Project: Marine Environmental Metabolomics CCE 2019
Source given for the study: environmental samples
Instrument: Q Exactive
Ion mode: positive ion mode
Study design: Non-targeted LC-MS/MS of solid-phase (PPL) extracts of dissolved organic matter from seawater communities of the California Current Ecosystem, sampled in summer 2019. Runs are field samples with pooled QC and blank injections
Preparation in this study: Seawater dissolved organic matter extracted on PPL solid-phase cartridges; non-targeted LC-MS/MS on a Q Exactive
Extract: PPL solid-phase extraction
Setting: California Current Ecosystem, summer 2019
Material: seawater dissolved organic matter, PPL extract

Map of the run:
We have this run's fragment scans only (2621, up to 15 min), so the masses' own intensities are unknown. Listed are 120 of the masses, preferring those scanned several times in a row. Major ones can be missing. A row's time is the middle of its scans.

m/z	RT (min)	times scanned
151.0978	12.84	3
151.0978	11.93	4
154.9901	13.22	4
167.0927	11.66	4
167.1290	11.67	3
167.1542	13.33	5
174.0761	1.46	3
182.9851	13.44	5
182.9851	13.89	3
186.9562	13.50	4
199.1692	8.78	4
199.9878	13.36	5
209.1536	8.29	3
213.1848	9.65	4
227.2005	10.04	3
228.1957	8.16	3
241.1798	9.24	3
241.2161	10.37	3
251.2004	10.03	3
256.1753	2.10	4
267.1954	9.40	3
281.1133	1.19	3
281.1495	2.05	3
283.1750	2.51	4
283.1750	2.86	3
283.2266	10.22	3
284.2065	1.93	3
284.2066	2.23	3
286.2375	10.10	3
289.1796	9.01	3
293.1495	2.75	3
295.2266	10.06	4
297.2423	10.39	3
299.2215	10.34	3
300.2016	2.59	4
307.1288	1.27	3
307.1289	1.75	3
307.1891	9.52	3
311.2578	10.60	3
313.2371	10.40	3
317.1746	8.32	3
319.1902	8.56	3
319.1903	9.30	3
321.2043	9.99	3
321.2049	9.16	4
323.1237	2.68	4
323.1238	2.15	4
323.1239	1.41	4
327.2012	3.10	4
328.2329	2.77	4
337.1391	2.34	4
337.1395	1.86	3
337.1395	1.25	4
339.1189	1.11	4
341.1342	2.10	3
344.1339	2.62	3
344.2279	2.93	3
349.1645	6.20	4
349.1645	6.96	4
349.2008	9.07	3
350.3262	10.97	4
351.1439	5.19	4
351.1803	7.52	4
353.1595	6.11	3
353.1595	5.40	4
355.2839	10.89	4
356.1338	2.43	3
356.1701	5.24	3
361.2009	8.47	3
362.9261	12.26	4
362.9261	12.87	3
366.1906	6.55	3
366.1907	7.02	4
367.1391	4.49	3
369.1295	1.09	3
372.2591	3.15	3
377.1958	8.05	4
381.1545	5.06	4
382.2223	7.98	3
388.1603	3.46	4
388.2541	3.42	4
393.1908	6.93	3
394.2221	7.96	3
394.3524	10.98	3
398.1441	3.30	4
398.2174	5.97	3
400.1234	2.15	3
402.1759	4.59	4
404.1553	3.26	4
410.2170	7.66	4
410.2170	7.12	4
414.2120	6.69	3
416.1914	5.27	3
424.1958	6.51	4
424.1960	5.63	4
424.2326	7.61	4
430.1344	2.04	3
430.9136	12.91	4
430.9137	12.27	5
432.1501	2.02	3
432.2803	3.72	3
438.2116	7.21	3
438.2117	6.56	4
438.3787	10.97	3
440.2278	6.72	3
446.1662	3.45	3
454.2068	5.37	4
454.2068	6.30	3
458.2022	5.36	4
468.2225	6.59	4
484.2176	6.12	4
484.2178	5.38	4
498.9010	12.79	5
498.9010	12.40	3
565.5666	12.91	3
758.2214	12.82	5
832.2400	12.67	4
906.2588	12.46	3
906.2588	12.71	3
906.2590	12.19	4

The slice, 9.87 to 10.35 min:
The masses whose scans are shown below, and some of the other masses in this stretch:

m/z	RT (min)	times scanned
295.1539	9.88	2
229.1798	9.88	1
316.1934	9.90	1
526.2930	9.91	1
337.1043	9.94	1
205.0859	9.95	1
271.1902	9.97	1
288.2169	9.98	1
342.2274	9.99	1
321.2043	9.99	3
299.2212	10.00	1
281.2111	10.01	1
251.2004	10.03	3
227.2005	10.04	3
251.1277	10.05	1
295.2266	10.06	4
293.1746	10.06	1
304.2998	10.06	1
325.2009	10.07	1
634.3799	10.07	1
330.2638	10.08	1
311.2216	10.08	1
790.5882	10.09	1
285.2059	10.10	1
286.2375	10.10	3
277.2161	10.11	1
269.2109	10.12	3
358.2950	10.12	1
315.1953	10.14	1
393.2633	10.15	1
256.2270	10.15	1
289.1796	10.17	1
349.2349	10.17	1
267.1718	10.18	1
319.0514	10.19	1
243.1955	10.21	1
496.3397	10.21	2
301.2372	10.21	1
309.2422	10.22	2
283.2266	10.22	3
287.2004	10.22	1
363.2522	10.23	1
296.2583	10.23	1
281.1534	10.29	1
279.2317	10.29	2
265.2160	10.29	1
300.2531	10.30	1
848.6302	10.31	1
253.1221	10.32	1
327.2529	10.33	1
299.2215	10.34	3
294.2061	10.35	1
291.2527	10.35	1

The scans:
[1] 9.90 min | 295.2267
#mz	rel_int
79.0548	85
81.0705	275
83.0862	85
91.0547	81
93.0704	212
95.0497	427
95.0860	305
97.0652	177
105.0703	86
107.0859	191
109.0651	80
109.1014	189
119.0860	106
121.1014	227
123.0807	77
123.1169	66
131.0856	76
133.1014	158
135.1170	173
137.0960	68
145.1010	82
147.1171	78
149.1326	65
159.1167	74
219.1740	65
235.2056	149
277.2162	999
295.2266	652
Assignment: Composition C18H31O3+; not identified further.
Assigned peaks: 79.0548 = C6H7+; 81.0705 = C6H9+; 83.0862 = C6H11+; 91.0547 = C7H7+; 93.0704 = C7H9+; 95.0497 = C6H7O+; 95.0860 = C7H11+; 97.0652 = C6H9O+; 105.0703 = C8H9+; 107.0859 = C8H11+; 109.0651 = C7H9O+; 109.1014 = C8H13+; 119.0860 = C9H11+; 121.1014 = C9H13+; 123.0807 = C8H11O+; 123.1169 = C9H15+; 131.0856 = C10H11+; 135.1170 = C10H15+; 137.0960 = C9H13O+; 147.1171 = C11H15+; 149.1326 = C11H17+; 159.1167 = C12H15+; 235.2056 = C16H27O+ (C2H4O2 lost); 277.2162 = C18H29O2+ (H2O lost); 295.2266 = precursor

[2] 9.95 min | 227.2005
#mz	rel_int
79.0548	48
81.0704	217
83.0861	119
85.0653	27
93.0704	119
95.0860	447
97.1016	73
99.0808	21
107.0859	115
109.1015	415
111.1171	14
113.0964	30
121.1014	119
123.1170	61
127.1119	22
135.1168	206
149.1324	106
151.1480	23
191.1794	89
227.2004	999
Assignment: Ion C14H27O2+, likely [M+H]+ of C14H26O2; structure open.
Assigned peaks: 79.0548 = C6H7+; 81.0704 = C6H9+; 83.0861 = C6H11+; 85.0653 = C5H9O+; 93.0704 = C7H9+; 95.0860 = C7H11+; 97.1016 = C7H13+; 99.0808 = C6H11O+; 107.0859 = C8H11+; 109.1015 = C8H13+; 113.0964 = C7H13O+; 121.1014 = C9H13+; 123.1170 = C9H15+; 127.1119 = C8H15O+; 149.1324 = C11H17+; 151.1480 = C11H19+ (C3H8O2 lost); 191.1794 = C14H23+ (2 H2O lost); 227.2004 = precursor
Ranked candidates for C14H26O2 [M+H]+: 14-hydroxytetradec-9-en-2-one, CC(=O)CCCCCCC=CCCCCO (14%); not listed (86%)

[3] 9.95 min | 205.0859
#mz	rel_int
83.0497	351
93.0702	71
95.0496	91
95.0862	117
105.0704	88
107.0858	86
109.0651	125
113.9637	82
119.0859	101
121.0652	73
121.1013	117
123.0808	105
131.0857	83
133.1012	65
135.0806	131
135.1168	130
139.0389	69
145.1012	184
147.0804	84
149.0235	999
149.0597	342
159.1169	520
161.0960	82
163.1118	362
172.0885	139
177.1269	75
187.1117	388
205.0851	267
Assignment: Composition C12H13O3+; not identified further.
Assigned peaks: 83.0497 = C5H7O+; 93.0702 = C7H9+; 95.0496 = C6H7O+; 105.0704 = C8H9+; 107.0858 = C8H11+ (C4H2O3 lost); 109.0651 = C7H9O+ (C5H4O2 lost); 119.0859 = C9H11+ (C3H2O3 lost); 121.0652 = C8H9O+ (C4H4O2 lost); 121.1013 = C9H13+ (C3O3 lost); 123.0808 = C8H11O+ (C4H2O2 lost); 131.0857 = C10H11+ (C2H2O3 lost); 135.0806 = C9H11O+ (C3H2O2 lost); 139.0389 = C7H7O3+ (C5H6 lost); 147.0804 = C10H11O+ (C2H2O2 lost); 149.0235 = C8H5O3+ (C4H8 lost); 149.0597 = C9H9O2+ (C3H4O lost); 161.0960 = C11H13O+ (CO2 lost); 205.0851 = precursor

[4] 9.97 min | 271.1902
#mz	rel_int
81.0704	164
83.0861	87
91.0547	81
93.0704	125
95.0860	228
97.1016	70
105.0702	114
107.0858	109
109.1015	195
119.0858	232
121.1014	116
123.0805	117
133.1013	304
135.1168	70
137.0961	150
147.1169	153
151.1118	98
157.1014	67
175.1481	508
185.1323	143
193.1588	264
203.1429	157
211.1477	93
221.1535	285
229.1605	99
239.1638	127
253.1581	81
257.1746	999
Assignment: A weak lead: FA 14:2;O2 methyl ester, C15H26O4, [M+H]+.
Assigned peaks: 81.0704 = C6H9+; 83.0861 = C6H11+; 91.0547 = C7H7+; 93.0704 = C7H9+; 95.0860 = C7H11+; 97.1016 = C7H13+; 105.0702 = C8H9+; 107.0858 = C8H11+; 109.1015 = C8H13+; 119.0858 = C9H11+; 121.1014 = C9H13+; 123.0805 = C8H11O+; 135.1168 = C10H15+; 137.0961 = C9H13O+; 147.1169 = C11H15+; 151.1118 = C10H15O+; 157.1014 = C12H13+; 175.1481 = C13H19+; 185.1323 = C14H17+; 193.1588 = C13H21O+ (C2H6O3 lost); 203.1429 = C14H19O+; 221.1535 = C14H21O2+; 257.1746 = C14H25O4+ (CH2 lost)

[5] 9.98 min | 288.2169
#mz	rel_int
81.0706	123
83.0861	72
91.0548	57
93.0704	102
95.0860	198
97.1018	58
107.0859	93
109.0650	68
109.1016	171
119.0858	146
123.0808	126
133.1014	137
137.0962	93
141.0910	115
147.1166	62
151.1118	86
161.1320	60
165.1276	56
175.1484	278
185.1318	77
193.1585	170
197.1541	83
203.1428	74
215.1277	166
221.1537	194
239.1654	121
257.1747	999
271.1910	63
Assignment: Appears at about the same time as scan 4, and together they fit one molecule, C15H26O4, as [M+H]+ there and [M+NH4]+ here. That would make the ion C15H30NO4+.
Assigned peaks: 81.0706 = C6H9+; 83.0861 = C6H11+; 91.0548 = C7H7+; 93.0704 = C7H9+; 95.0860 = C7H11+; 97.1018 = C7H13+; 107.0859 = C8H11+; 109.0650 = C7H9O+; 109.1016 = C8H13+; 119.0858 = C9H11+; 123.0808 = C8H11O+; 137.0962 = C9H13O+; 141.0910 = C8H13O2+; 147.1166 = C11H15+; 151.1118 = C10H15O+; 161.1320 = C12H17+; 175.1484 = C13H19+; 193.1585 = C13H21O+; 197.1541 = C12H21O2+ (C3H9NO2 lost); 203.1428 = C14H19O+; 215.1277 = C11H19O4+ (C4H11N lost); 221.1537 = C14H21O2+; 239.1654 = C14H23O3+; 257.1747 = C14H25O4+ (CH5N lost); 271.1910 = C15H27O4+ (NH3 lost)

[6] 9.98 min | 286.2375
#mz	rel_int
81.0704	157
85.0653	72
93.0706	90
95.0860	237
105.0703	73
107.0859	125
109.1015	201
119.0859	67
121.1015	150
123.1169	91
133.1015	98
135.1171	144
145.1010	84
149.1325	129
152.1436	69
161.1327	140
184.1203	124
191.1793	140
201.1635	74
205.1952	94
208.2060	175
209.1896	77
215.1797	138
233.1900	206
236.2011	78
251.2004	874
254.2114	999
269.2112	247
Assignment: Composition C16H32NO3+; not identified further.
Assigned peaks: 81.0704 = C6H9+; 85.0653 = C5H9O+; 93.0706 = C7H9+; 95.0860 = C7H11+; 105.0703 = C8H9+; 107.0859 = C8H11+; 109.1015 = C8H13+; 119.0859 = C9H11+; 121.1015 = C9H13+; 123.1169 = C9H15+; 135.1171 = C10H15+; 149.1325 = C11H17+; 152.1436 = C10H18N+; 191.1793 = C14H23+; 201.1635 = C15H21+; 205.1952 = C15H25+; 208.2060 = C14H26N+ (C2H6O3 lost); 215.1797 = C16H23+; 233.1900 = C16H25O+ (2 H2O + NH3 lost); 236.2011 = C15H26NO+; 251.2004 = C16H27O2+ (H2O + NH3 lost); 254.2114 = C15H28NO2+ (CH4O lost); 269.2112 = C16H29O3+ (NH3 lost)

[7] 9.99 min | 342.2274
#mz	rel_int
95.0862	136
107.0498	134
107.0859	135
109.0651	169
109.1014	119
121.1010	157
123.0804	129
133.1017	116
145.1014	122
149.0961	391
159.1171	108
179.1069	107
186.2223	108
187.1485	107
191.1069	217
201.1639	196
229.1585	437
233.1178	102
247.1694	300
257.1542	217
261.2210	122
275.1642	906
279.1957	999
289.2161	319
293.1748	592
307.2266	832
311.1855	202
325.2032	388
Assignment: Ion C18H32NO5+, likely [M+NH4]+ of C18H28O5; structure open.
Assigned peaks: 95.0862 = C7H11+; 107.0498 = C7H7O+; 107.0859 = C8H11+; 109.0651 = C7H9O+; 109.1014 = C8H13+; 121.1010 = C9H13+; 123.0804 = C8H11O+; 149.0961 = C10H13O+; 159.1171 = C12H15+; 179.1069 = C11H15O2+; 186.2223 = C12H28N+; 187.1485 = C14H19+; 201.1639 = C15H21+; 229.1585 = C16H21O+; 247.1694 = C16H23O2+; 257.1542 = C17H21O2+; 275.1642 = C17H23O3+; 279.1957 = C17H27O3+ (CH5NO2 lost); 293.1748 = C17H25O4+; 311.1855 = C17H27O5+ (CH5N lost)

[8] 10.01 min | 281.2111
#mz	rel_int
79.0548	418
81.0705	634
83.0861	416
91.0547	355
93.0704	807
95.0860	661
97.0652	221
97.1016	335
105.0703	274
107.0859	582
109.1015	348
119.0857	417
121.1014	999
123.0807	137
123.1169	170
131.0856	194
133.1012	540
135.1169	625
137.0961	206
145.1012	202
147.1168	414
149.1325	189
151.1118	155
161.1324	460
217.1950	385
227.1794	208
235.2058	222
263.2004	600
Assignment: Level 3: related to the [M+H]+ ion of 1-methyl-4-(6-methylhept-5-en-2-yl)-2,3-dioxabicyclo[2.2.2]oct-5-ene, CC(C)=CCCC(C)C12C=CC(C)(CC1)OO2, with +C2H4O (+44.0262 Da). Likely C17H28O3, observed as [M+H]+. The formula is firmer than the structure.
Assigned peaks: 79.0548 = C6H7+; 81.0705 = C6H9+; 83.0861 = C6H11+; 91.0547 = C7H7+; 93.0704 = C7H9+; 95.0860 = C7H11+; 97.0652 = C6H9O+; 97.1016 = C7H13+; 105.0703 = C8H9+; 107.0859 = C8H11+; 109.1015 = C8H13+; 119.0857 = C9H11+; 121.1014 = C9H13+; 123.0807 = C8H11O+; 123.1169 = C9H15+; 131.0856 = C10H11+; 135.1169 = C10H15+; 137.0961 = C9H13O+; 147.1168 = C11H15+; 149.1325 = C11H17+; 151.1118 = C10H15O+; 161.1324 = C12H17+; 235.2058 = C16H27O+ (CH2O2 lost); 263.2004 = C17H27O2+ (H2O lost)

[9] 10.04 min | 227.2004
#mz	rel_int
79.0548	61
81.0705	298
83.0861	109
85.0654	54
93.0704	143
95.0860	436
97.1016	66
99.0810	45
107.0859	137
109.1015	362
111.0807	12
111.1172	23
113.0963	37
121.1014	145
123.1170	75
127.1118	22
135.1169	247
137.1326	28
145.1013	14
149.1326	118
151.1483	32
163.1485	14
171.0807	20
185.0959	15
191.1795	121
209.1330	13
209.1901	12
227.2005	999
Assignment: Ion C14H27O2+, likely [M+H]+ of C14H26O2; structure open.
Assigned peaks: 79.0548 = C6H7+; 81.0705 = C6H9+; 83.0861 = C6H11+; 85.0654 = C5H9O+; 93.0704 = C7H9+; 95.0860 = C7H11+; 97.1016 = C7H13+; 99.0810 = C6H11O+; 107.0859 = C8H11+; 109.1015 = C8H13+; 111.1172 = C8H15+; 113.0963 = C7H13O+; 121.1014 = C9H13+; 123.1170 = C9H15+; 127.1118 = C8H15O+; 137.1326 = C10H17+ (C4H10O2 lost); 149.1326 = C11H17+; 151.1483 = C11H19+ (C3H8O2 lost); 191.1795 = C14H23+ (2 H2O lost); 227.2005 = precursor
Ranked candidates for C14H26O2 [M+H]+: 14-hydroxytetradec-9-en-2-one, CC(=O)CCCCCCC=CCCCCO (14%); not listed (86%)

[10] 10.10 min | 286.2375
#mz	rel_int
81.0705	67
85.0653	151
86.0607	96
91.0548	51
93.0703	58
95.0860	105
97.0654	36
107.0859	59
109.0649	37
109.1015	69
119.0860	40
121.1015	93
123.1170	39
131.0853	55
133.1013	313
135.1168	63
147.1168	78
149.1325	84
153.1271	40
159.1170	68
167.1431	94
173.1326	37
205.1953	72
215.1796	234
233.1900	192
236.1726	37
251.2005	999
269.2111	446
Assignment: Composition C16H32NO3+; not identified further.
Assigned peaks: 81.0705 = C6H9+; 85.0653 = C5H9O+; 91.0548 = C7H7+; 93.0703 = C7H9+; 95.0860 = C7H11+; 107.0859 = C8H11+; 109.1015 = C8H13+; 121.1015 = C9H13+; 131.0853 = C10H11+; 135.1168 = C10H15+; 147.1168 = C11H15+; 149.1325 = C11H17+; 167.1431 = C11H19O+; 205.1953 = C15H25+; 215.1796 = C16H23+; 233.1900 = C16H25O+ (2 H2O + NH3 lost); 251.2005 = C16H27O2+ (H2O + NH3 lost); 269.2111 = C16H29O3+ (NH3 lost)

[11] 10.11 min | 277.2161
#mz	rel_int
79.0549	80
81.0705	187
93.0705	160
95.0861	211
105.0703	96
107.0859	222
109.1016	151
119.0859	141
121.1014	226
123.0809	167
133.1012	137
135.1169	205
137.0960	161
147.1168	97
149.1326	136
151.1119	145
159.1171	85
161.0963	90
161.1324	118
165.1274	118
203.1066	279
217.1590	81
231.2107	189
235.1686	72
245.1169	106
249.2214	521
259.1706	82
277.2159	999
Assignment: Composition C18H29O2+; not identified further.
Assigned peaks: 79.0549 = C6H7+; 81.0705 = C6H9+; 93.0705 = C7H9+; 95.0861 = C7H11+; 105.0703 = C8H9+; 107.0859 = C8H11+; 109.1016 = C8H13+; 119.0859 = C9H11+; 121.1014 = C9H13+; 123.0809 = C8H11O+; 135.1169 = C10H15+; 137.0960 = C9H13O+; 147.1168 = C11H15+; 149.1326 = C11H17+; 151.1119 = C10H15O+; 159.1171 = C12H15+; 161.0963 = C11H13O+; 161.1324 = C12H17+; 165.1274 = C11H17O+; 217.1590 = C15H21O+ (C3H8O lost); 231.2107 = C17H27+ (CH2O2 lost); 249.2214 = C17H29O+ (CO lost); 277.2159 = precursor

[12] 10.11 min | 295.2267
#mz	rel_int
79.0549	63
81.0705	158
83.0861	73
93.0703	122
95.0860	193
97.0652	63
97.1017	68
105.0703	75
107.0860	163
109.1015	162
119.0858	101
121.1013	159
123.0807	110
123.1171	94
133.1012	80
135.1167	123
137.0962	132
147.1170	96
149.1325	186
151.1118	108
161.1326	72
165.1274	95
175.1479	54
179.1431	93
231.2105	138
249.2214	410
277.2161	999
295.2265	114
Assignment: Composition C18H31O3+; not identified further.
Assigned peaks: 79.0549 = C6H7+; 81.0705 = C6H9+; 83.0861 = C6H11+; 93.0703 = C7H9+; 95.0860 = C7H11+; 97.0652 = C6H9O+; 97.1017 = C7H13+; 105.0703 = C8H9+; 107.0860 = C8H11+; 109.1015 = C8H13+; 119.0858 = C9H11+; 121.1013 = C9H13+; 123.0807 = C8H11O+; 123.1171 = C9H15+; 135.1167 = C10H15+; 137.0962 = C9H13O+; 147.1170 = C11H15+; 149.1325 = C11H17+; 151.1118 = C10H15O+; 161.1326 = C12H17+; 165.1274 = C11H17O+; 175.1479 = C13H19+; 179.1431 = C12H19O+; 231.2105 = C17H27+ (CH2O2 + H2O lost); 249.2214 = C17H29O+ (CH2O2 lost); 277.2161 = C18H29O2+ (H2O lost); 295.2265 = precursor

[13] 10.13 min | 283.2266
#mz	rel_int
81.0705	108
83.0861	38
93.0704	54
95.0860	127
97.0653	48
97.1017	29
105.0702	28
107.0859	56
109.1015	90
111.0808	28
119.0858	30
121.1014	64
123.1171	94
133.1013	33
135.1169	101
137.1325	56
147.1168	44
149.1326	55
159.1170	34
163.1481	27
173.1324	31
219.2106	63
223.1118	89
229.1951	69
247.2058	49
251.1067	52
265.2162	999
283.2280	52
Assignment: Composition C17H31O3+; not identified further.
Assigned peaks: 81.0705 = C6H9+; 93.0704 = C7H9+; 95.0860 = C7H11+; 97.0653 = C6H9O+; 107.0859 = C8H11+; 109.1015 = C8H13+; 121.1014 = C9H13+; 123.1171 = C9H15+; 135.1169 = C10H15+; 137.1325 = C10H17+; 147.1168 = C11H15+; 149.1326 = C11H17+; 219.2106 = C16H27+ (CH2O2 + H2O lost); 229.1951 = C17H25+ (3 H2O lost); 247.2058 = C17H27O+ (2 H2O lost); 265.2162 = C17H29O2+ (H2O lost); 283.2280 = precursor

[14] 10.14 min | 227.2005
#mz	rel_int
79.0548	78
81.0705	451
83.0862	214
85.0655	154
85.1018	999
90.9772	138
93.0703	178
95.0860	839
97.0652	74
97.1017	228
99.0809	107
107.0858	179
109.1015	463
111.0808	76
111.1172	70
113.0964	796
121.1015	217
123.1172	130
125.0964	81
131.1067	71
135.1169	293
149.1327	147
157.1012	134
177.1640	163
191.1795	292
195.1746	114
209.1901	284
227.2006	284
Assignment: Composition C14H27O2+; not identified further.
Assigned peaks: 79.0548 = C6H7+; 81.0705 = C6H9+; 83.0862 = C6H11+; 85.0655 = C5H9O+; 85.1018 = C6H13+; 93.0703 = C7H9+; 95.0860 = C7H11+; 97.0652 = C6H9O+; 97.1017 = C7H13+; 99.0809 = C6H11O+; 107.0858 = C8H11+; 109.1015 = C8H13+; 111.0808 = C7H11O+; 111.1172 = C8H15+; 113.0964 = C7H13O+; 121.1015 = C9H13+; 123.1172 = C9H15+; 125.0964 = C8H13O+; 131.1067 = C7H15O2+ (C7H12 lost); 149.1327 = C11H17+; 177.1640 = C13H21+; 191.1795 = C14H23+ (2 H2O lost); 195.1746 = C13H23O+ (CH4O lost); 209.1901 = C14H25O+ (H2O lost); 227.2006 = precursor

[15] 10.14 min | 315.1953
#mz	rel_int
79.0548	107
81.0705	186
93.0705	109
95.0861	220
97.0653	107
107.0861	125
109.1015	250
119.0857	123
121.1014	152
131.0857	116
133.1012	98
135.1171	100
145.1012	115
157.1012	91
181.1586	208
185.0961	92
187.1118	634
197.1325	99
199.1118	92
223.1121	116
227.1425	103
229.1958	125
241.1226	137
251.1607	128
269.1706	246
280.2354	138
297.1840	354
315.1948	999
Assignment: Composition C20H27O3+; not identified further.
Assigned peaks: 79.0548 = C6H7+; 81.0705 = C6H9+; 93.0705 = C7H9+; 95.0861 = C7H11+; 97.0653 = C6H9O+; 107.0861 = C8H11+; 109.1015 = C8H13+; 119.0857 = C9H11+; 121.1014 = C9H13+; 131.0857 = C10H11+; 135.1171 = C10H15+; 157.1012 = C12H13+; 181.1586 = C12H21O+; 185.0961 = C13H13O+; 187.1118 = C13H15O+; 197.1325 = C15H17+; 199.1118 = C14H15O+; 229.1958 = C17H25+ (C3H2O3 lost); 241.1226 = C16H17O2+ (C4H10O lost); 315.1948 = precursor
Ranked candidates: 4-Oxoretinoic acid, CC(C=CC1=C(C)C(=O)CCC1(C)C)=CC=CC(C)=CC(=O)O as [M+H]+ (44%); CC(C)(O)c1ccc2c(c1)C(O)CC1C(C)(C(=O)O)CCCC21C as [M+H-H2O]+ (4%); not listed (52%)

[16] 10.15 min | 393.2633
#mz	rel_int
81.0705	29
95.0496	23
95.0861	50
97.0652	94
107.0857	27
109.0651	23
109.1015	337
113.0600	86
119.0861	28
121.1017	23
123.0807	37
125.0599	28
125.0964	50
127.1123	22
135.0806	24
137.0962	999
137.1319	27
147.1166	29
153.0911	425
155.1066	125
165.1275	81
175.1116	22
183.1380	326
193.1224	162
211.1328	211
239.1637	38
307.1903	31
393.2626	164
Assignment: Composition C23H37O5+; not identified further.
Assigned peaks: 95.0861 = C7H11+; 97.0652 = C6H9O+; 109.1015 = C8H13+; 113.0600 = C6H9O2+; 125.0964 = C8H13O+; 137.0962 = C9H13O+; 153.0911 = C9H13O2+; 155.1066 = C9H15O2+; 165.1275 = C11H17O+; 183.1380 = C11H19O2+; 193.1224 = C12H17O2+; 211.1328 = C12H19O3+; 393.2626 = precursor

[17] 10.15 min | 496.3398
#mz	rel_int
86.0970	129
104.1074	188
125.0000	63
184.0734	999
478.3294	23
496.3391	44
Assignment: Level 3: LPC 16:0 | C24H50NO7P | [M+H]+. The spectrum gives chain length, not branching or attachment site.
Assigned peaks: 86.0970 = C5H12N+; 104.1074 = C5H14NO+; 125.0000 = C2H6O4P+; 184.0734 = C5H15NO4P+; 496.3391 = precursor

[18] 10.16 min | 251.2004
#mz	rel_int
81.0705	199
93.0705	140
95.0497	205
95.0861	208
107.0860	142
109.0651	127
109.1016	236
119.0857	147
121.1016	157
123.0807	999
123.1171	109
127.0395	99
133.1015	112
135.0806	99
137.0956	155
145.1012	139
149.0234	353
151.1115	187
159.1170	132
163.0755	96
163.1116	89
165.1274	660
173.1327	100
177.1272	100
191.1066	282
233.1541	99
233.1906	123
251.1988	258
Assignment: Composition C16H27O2+; not identified further.
Assigned peaks: 81.0705 = C6H9+; 93.0705 = C7H9+; 95.0497 = C6H7O+; 95.0861 = C7H11+; 107.0860 = C8H11+; 109.0651 = C7H9O+; 109.1016 = C8H13+; 119.0857 = C9H11+; 121.1016 = C9H13+; 123.0807 = C8H11O+; 123.1171 = C9H15+; 135.0806 = C9H11O+; 137.0956 = C9H13O+; 151.1115 = C10H15O+; 163.1116 = C11H15O+ (C5H12O lost); 165.1274 = C11H17O+ (C5H10O lost); 173.1327 = C13H17+; 177.1272 = C12H17O+ (C4H10O lost); 233.1906 = C16H25O+ (H2O lost); 251.1988 = precursor

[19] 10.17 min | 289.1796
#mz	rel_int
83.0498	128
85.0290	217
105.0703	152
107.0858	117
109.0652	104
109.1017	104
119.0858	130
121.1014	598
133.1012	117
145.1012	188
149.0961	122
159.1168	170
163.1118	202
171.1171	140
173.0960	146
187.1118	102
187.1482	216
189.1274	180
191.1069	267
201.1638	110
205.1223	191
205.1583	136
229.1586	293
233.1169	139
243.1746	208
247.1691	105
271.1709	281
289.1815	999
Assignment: Composition C18H25O3+; not identified further.
Assigned peaks: 83.0498 = C5H7O+; 85.0290 = C4H5O2+; 105.0703 = C8H9+; 107.0858 = C8H11+; 109.0652 = C7H9O+; 109.1017 = C8H13+; 119.0858 = C9H11+; 121.1014 = C9H13+; 149.0961 = C10H13O+; 159.1168 = C12H15+; 163.1118 = C11H15O+; 171.1171 = C13H15+; 173.0960 = C12H13O+; 187.1118 = C13H15O+; 187.1482 = C14H19+; 189.1274 = C13H17O+; 191.1069 = C12H15O2+ (C6H10O lost); 201.1638 = C15H21+ (C3H4O3 lost); 205.1223 = C13H17O2+ (C5H8O lost); 229.1586 = C16H21O+ (C2H4O2 lost); 233.1169 = C14H17O3+ (C4H8 lost); 243.1746 = C17H23O+ (CH2O2 lost); 247.1691 = C16H23O2+ (C2H2O lost); 271.1709 = C18H23O2+ (H2O lost); 289.1815 = precursor

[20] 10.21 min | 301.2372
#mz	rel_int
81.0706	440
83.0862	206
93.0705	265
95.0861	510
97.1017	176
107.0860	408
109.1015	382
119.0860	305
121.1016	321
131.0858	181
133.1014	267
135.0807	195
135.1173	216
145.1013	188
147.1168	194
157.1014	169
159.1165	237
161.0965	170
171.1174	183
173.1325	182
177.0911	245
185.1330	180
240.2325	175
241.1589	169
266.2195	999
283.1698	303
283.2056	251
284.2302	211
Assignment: Tentative composition C17H33O4+.
Assigned peaks: 81.0706 = C6H9+; 83.0862 = C6H11+; 93.0705 = C7H9+; 95.0861 = C7H11+; 97.1017 = C7H13+; 107.0860 = C8H11+; 109.1015 = C8H13+; 119.0860 = C9H11+; 121.1016 = C9H13+; 131.0858 = C10H11+; 135.0807 = C9H11O+; 135.1173 = C10H15+; 147.1168 = C11H15+; 157.1014 = C12H13+; 159.1165 = C12H15+; 161.0965 = C11H13O+; 185.1330 = C14H17+

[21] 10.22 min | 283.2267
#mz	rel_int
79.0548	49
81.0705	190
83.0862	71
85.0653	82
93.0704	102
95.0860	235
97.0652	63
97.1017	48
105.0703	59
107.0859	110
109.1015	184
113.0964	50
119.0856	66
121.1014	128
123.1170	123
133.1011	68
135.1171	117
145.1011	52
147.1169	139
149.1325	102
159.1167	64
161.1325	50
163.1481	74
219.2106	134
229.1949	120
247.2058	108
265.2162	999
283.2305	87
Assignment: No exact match. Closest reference: FA 18:2;O ([M+H]+ 297.2424), shifted by -14.0157 (-CH2). That gives C17H30O3 ([M+H]+). Likely change: one CH2 fewer (demethylated form or lower homolog). The scaffold is a hypothesis.
Assigned peaks: 79.0548 = C6H7+; 81.0705 = C6H9+; 83.0862 = C6H11+; 85.0653 = C5H9O+; 93.0704 = C7H9+; 95.0860 = C7H11+; 97.0652 = C6H9O+; 97.1017 = C7H13+; 105.0703 = C8H9+; 107.0859 = C8H11+; 109.1015 = C8H13+; 113.0964 = C7H13O+; 119.0856 = C9H11+; 121.1014 = C9H13+; 123.1170 = C9H15+; 135.1171 = C10H15+; 147.1169 = C11H15+; 149.1325 = C11H17+; 163.1481 = C12H19+; 219.2106 = C16H27+ (CH2O2 + H2O lost); 229.1949 = C17H25+ (3 H2O lost); 247.2058 = C17H27O+ (2 H2O lost); 265.2162 = C17H29O2+ (H2O lost); 283.2305 = precursor

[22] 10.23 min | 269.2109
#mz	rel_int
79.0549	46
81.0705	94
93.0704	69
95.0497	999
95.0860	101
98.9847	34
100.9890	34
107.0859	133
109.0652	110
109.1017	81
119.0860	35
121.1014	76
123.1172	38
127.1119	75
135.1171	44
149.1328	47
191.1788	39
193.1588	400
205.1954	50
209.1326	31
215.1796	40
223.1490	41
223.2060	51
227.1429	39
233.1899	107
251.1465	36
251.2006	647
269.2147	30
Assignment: Composition C16H29O3+; not identified further.
Assigned peaks: 79.0549 = C6H7+; 81.0705 = C6H9+; 93.0704 = C7H9+; 95.0497 = C6H7O+; 95.0860 = C7H11+; 107.0859 = C8H11+; 109.0652 = C7H9O+; 109.1017 = C8H13+; 121.1014 = C9H13+; 127.1119 = C8H15O+; 135.1171 = C10H15+; 149.1328 = C11H17+; 193.1588 = C13H21O+ (C3H8O2 lost); 205.1954 = C15H25+ (CH2O2 + H2O lost); 215.1796 = C16H23+ (3 H2O lost); 223.2060 = C15H27O+ (CH2O2 lost); 233.1899 = C16H25O+ (2 H2O lost); 251.2006 = C16H27O2+ (H2O lost); 269.2147 = precursor

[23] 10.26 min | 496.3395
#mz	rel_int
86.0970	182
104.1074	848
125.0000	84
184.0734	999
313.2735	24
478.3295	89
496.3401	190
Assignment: [M+H]+ of LPC 16:0, C24H50NO7P (rule-based lipid annotation).
Assigned peaks: 86.0970 = C5H12N+; 104.1074 = C5H14NO+; 125.0000 = C2H6O4P+; 184.0734 = C5H15NO4P+; 478.3295 = C24H49NO6P+ (H2O lost); 496.3401 = precursor

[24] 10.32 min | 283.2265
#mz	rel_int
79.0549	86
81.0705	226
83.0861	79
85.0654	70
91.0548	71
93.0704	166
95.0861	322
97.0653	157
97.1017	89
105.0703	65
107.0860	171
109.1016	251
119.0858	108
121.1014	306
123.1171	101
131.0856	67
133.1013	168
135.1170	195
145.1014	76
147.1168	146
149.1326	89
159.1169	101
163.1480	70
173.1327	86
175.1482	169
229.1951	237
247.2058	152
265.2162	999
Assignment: Level 3: related to FA 18:2;O, with -CH2 (-14.0157 Da). So [M+H]+ of C17H30O3. Most simply one CH2 fewer (demethylated form or lower homolog), position undetermined. Treat the relationship as a lead only.
Assigned peaks: 79.0549 = C6H7+; 81.0705 = C6H9+; 83.0861 = C6H11+; 85.0654 = C5H9O+; 91.0548 = C7H7+; 93.0704 = C7H9+; 95.0861 = C7H11+; 97.0653 = C6H9O+; 97.1017 = C7H13+; 105.0703 = C8H9+; 107.0860 = C8H11+; 109.1016 = C8H13+; 119.0858 = C9H11+; 121.1014 = C9H13+; 123.1171 = C9H15+; 131.0856 = C10H11+; 135.1170 = C10H15+; 147.1168 = C11H15+; 149.1326 = C11H17+; 163.1480 = C12H19+; 229.1951 = C17H25+ (3 H2O lost); 247.2058 = C17H27O+ (2 H2O lost); 265.2162 = C17H29O2+ (H2O lost)

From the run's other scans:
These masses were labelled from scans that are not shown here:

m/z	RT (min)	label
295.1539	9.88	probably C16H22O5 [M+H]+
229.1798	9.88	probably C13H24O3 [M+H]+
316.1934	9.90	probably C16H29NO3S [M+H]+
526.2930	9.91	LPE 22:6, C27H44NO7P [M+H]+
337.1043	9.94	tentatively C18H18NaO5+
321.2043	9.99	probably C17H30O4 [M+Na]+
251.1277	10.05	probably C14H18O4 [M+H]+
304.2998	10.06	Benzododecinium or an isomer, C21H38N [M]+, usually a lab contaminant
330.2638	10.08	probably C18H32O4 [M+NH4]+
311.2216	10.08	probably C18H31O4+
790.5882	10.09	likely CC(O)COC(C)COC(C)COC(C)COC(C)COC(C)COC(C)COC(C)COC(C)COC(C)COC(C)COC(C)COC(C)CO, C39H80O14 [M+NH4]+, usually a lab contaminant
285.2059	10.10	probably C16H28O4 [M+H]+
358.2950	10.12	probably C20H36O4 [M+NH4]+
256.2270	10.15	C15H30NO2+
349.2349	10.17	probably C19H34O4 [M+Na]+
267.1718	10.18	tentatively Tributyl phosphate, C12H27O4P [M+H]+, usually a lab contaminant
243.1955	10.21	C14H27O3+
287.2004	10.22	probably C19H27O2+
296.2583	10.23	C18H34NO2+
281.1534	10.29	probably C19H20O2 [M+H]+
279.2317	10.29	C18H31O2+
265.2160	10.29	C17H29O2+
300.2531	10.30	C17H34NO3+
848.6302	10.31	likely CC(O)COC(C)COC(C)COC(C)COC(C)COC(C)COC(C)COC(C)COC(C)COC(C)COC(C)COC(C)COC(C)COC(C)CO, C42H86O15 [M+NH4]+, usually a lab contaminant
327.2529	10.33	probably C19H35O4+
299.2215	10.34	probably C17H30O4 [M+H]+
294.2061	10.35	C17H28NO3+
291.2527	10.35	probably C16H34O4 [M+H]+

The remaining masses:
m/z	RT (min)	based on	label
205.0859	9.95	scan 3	C12H13O3+
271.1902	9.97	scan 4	tentatively FA 14:2;O2 methyl ester, C15H26O4 [M+H]+
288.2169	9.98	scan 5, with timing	probably [M+NH4]+ of the molecule that gives 271.1902 (tentatively FA 14:2;O2 methyl ester)
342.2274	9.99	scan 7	probably C18H28O5 [M+NH4]+
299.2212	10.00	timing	probably [M+H]+ of the molecule that gives 321.2043 (C17H30O4)
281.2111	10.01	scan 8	probably C17H28O3 [M+H]+
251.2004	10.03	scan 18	C16H27O2+
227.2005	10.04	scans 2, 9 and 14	probably C14H26O2 [M+H]+
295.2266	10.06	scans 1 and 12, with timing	probably [M+H-H2O]+ of the molecule that gives 330.2638 (C18H32O4)
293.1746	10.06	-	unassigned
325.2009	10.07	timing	probably [M+H]+ of the molecule that gives 342.2274 (C18H28O5)
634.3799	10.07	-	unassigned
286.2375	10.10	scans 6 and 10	C16H32NO3+
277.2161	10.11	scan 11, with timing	probably [M+H-2H2O]+ of the molecule that gives 330.2638 (C18H32O4)
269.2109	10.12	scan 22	C16H29O3+
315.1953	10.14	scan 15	C20H27O3+
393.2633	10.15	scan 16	C23H37O5+
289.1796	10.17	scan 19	C18H25O3+
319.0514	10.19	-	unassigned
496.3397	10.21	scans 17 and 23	LPC 16:0, C24H50NO7P [M+H]+
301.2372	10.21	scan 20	tentatively C17H33O4+
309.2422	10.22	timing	probably [M+H-H2O]+ of the molecule that gives 349.2349 (C19H34O4)
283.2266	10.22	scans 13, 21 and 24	probably C17H30O3 [M+H]+
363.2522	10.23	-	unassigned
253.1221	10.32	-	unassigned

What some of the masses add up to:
- At 9.97 min, 2 masses probably come from one molecule, tentatively FA 14:2;O2 methyl ester (C15H26O4): 271.1902 [M+H]+ and 288.2169 [M+NH4]+.
- At 9.99 min, 2 masses probably come from one molecule, C18H28O5: 342.2274 [M+NH4]+ and 325.2009 [M+H]+.
- At 9.99 min, 2 masses probably come from one molecule, C17H30O4: 321.2043 [M+Na]+ and 299.2212 [M+H]+.
- At 10.08 min, 3 masses probably come from one molecule, C18H32O4: 330.2638 [M+NH4]+, 295.2266 [M+H-H2O]+ and 277.2161 [M+H-2H2O]+.
- At 10.17 min, 2 masses probably come from one molecule, C19H34O4: 349.2349 [M+Na]+ and 309.2422 [M+H-H2O]+.